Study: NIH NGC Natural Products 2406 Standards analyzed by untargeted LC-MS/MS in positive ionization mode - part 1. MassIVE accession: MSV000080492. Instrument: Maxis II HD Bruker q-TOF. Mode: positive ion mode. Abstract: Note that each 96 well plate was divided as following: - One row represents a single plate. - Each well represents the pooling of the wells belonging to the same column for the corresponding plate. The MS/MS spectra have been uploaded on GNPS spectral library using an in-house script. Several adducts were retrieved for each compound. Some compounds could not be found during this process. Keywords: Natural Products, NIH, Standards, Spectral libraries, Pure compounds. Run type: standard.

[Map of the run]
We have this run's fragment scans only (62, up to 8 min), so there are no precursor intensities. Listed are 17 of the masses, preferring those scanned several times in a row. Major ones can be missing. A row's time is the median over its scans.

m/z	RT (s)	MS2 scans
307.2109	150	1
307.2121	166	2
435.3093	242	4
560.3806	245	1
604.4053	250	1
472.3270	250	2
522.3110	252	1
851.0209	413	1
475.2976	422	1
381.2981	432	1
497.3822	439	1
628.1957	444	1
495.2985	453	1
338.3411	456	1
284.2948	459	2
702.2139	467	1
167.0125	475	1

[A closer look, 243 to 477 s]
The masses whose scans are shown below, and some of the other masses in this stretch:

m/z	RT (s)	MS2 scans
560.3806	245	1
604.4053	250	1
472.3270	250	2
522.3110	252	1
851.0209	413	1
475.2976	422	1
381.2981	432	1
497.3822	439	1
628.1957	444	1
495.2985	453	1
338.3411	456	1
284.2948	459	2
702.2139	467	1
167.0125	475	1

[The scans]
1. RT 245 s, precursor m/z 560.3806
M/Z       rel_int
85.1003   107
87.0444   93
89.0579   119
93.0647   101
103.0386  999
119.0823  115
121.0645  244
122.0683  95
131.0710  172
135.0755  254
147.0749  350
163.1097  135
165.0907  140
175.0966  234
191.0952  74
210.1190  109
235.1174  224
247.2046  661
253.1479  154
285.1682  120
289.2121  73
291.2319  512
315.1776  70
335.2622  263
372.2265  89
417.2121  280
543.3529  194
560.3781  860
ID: Tentatively CCCCCCCCCc1ccc(OCCOCCOCCOCCOCCOCCOCC(=O)O)cc1 or a related isomer (C29H50O9, [M+NH4]+).
Assigned peaks: 85.1003 C6H13+; 87.0444 C4H7O2+; 89.0579 C4H9O2+; 103.0386 C4H7O3+; 121.0645 C8H9O+; 131.0710 C6H11O3+; 165.0907 C10H13O2+; 175.0966 C8H15O4+; 235.1174 C10H19O6+; 247.2046 C17H27O+; 285.1682 C15H25O5+; 291.2319 C19H31O2+; 315.1776 C16H27O6+; 372.2265 C15H34NO9+; 417.2121 C20H33O9+; 543.3529 C29H51O9+ (NH3 lost); 560.3781 C29H54NO9+ (precursor)
Candidates for C29H50O9 [M+NH4]+, with the chance of each: CCCCCCCCCc1ccc(OCCOCCOCCOCCOCCOCCOCC(=O)O)cc1, p=26%; CCC(C)CCC(CC)c1ccc(OCCOCCOCCOCCOCCOCCOCC(=O)O)cc1, p=10%; CCCCCCC(C)(C)c1ccc(OCCOCCOCCOCCOCCOCCOCC(=O)O)cc1 (in silico), p=3%; not listed, p=61%

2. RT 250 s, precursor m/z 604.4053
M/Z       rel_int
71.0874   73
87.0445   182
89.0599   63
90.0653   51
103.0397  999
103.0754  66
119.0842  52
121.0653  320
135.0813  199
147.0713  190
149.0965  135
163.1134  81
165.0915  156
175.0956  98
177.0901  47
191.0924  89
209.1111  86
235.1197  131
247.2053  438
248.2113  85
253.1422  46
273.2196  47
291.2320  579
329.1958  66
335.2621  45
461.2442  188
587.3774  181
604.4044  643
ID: Ion formula probably C31H58NO10+. A better scan would help confirm this.
Assigned peaks: 71.0874 C5H11+; 87.0445 C4H7O2+; 89.0599 C4H9O2+; 103.0397 C4H7O3+; 103.0754 C5H11O2+; 119.0842 C9H11+; 121.0653 C8H9O+; 135.0813 C9H11O+; 149.0965 C10H13O+; 163.1134 C11H15O+; 165.0915 C10H13O2+; 175.0956 C8H15O4+; 177.0901 C11H13O2+; 191.0924 C8H15O5+; 247.2053 C17H27O+; 253.1422 C14H21O4+; 273.2196 C19H29O+; 291.2320 C19H31O2+; 329.1958 C17H29O6+; 335.2621 C21H35O3+; 587.3774 C31H55O10+ (NH3 lost); 604.4044 C31H58NO10+ (precursor)

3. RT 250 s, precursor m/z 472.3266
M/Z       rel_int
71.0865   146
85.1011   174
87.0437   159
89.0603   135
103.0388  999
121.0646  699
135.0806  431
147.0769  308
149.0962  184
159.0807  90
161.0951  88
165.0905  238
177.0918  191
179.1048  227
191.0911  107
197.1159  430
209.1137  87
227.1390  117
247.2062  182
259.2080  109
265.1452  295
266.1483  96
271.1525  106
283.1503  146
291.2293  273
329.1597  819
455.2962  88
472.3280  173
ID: C25H46NO7+; most likely C25H42O7 as [M+NH4]+. No structure assigned.
Assigned peaks: 71.0865 C5H11+; 85.1011 C6H13+; 87.0437 C4H7O2+; 103.0388 C4H7O3+; 121.0646 C8H9O+; 135.0806 C9H11O+; 149.0962 C10H13O+; 159.0807 C11H11O+; 161.0951 C11H13O+; 165.0905 C10H13O2+; 177.0918 C11H13O2+; 179.1048 C11H15O2+; 191.0911 C8H15O5+; 197.1159 C11H17O3+; 247.2062 C17H27O+; 259.2080 C18H27O+; 271.1525 C14H23O5+; 291.2293 C19H31O2+; 329.1597 C16H25O7+; 455.2962 C25H43O7+ (NH3 lost); 472.3280 C25H46NO7+ (precursor)
Candidates for C25H42O7 [M+NH4]+, with the chance of each: CCCCCCCCCc1ccc(OCCOCCOCCOCCOCC(=O)O)cc1, p=10%; not listed, p=90%

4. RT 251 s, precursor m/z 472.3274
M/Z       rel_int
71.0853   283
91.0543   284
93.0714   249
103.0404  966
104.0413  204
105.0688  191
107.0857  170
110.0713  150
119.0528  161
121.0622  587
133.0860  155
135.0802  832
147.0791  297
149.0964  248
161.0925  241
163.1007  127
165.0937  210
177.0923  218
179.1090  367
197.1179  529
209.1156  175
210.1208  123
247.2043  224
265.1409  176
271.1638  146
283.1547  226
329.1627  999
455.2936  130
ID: Tentatively CCCCCCCCCc1ccc(OCCOCCOCCOCCOCC(=O)O)cc1 or a related isomer (C25H42O7, [M+NH4]+).
Assigned peaks: 71.0853 C5H11+; 91.0543 C7H7+; 93.0714 C7H9+; 103.0404 C4H7O3+; 105.0688 C8H9+; 107.0857 C8H11+; 135.0802 C9H11O+; 147.0791 C10H11O+; 149.0964 C10H13O+; 177.0923 C11H13O2+; 197.1179 C11H17O3+; 209.1156 C12H17O3+; 247.2043 C17H27O+; 283.1547 C15H23O5+; 329.1627 C16H25O7+
Candidates for C25H42O7 [M+NH4]+, with the chance of each: CCCCCCCCCc1ccc(OCCOCCOCCOCCOCC(=O)O)cc1, p=21%; CCC(C)CCC(CC)c1ccc(OCCOCCOCCOCCOCC(=O)O)cc1, p=9%; CCCCCCC(C)(C)c1ccc(OCCOCCOCCOCCOCC(=O)O)cc1 (in silico), p=5%; not listed, p=65%

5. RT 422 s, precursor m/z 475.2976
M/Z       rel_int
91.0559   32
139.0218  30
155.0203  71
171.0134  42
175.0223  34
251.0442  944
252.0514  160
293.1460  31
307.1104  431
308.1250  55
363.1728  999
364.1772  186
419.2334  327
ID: [M+H]+ of C28H43O4P; best candidate, uncertain: bis(2,4-ditert-butylphenyl) hydrogen phosphate, CC(C)(C)c1ccc(OP(=O)(O)Oc2ccc(C(C)(C)C)cc2C(C)(C)C)c(C(C)(C)C)c1. Likely class: Organic phosphoric acids and derivatives.
Assigned peaks: 251.0442 C12H12O4P+; 307.1104 C16H20O4P+; 363.1728 C20H28O4P+; 419.2334 C24H36O4P+ (C4H8 lost)
Candidates for C28H43O4P [M+H]+, with the chance of each: bis(2,4-ditert-butylphenyl) hydrogen phosphate, CC(C)(C)c1ccc(OP(=O)(O)Oc2ccc(C(C)(C)C)cc2C(C)(C)C)c(C(C)(C)C)c1, p=56%; not listed, p=44%

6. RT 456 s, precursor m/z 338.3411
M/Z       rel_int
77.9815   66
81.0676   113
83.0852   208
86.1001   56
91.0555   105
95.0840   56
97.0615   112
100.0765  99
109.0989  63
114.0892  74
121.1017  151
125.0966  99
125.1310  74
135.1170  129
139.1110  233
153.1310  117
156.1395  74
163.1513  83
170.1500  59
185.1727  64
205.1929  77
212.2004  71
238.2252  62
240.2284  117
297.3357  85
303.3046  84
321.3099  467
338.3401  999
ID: Ion formula C22H44NO+; adduct and structure open.

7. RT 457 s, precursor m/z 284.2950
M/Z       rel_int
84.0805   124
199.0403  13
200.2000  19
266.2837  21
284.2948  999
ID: Ion formula C18H38NO+; adduct and structure open.
Assigned peaks: 84.0805 C5H10N+; 200.2000 C12H26NO+ (C6H12 lost); 266.2837 C18H36N+ (H2O lost); 284.2948 C18H38NO+ (precursor)

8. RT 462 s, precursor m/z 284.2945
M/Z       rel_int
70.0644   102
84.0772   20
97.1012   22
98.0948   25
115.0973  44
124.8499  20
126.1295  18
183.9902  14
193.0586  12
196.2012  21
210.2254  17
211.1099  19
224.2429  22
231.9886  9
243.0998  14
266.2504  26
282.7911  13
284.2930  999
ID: Ion formula C18H38NO+; adduct and structure open.
Assigned peaks: 70.0644 C4H8N+; 97.1012 C7H13+; 98.0948 C6H12N+; 126.1295 C8H16N+; 284.2930 C18H38NO+ (precursor)

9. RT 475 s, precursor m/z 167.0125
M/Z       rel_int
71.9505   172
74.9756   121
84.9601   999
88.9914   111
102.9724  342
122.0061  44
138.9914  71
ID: Reads as inorganic or metal-containing ion.

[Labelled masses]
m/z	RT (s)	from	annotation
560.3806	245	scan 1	tentatively CCCCCCCCCc1ccc(OCCOCCOCCOCCOCCOCCOCC(=O)O)cc1 or an isomer, C29H50O9 [M+NH4]+, usually a lab contaminant
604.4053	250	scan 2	tentatively C31H58NO10+
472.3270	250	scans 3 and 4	tentatively CCCCCCCCCc1ccc(OCCOCCOCCOCCOCC(=O)O)cc1 or an isomer, C25H42O7 [M+NH4]+, usually a lab contaminant
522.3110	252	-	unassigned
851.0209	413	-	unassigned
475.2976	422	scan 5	tentatively bis(2,4-ditert-butylphenyl) hydrogen phosphate, C28H43O4P [M+H]+, usually a lab contaminant
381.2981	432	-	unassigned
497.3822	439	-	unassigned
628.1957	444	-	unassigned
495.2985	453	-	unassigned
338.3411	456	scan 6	probably C22H44NO+
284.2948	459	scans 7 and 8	C18H38NO+
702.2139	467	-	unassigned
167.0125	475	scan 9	probably an inorganic or metal-containing ion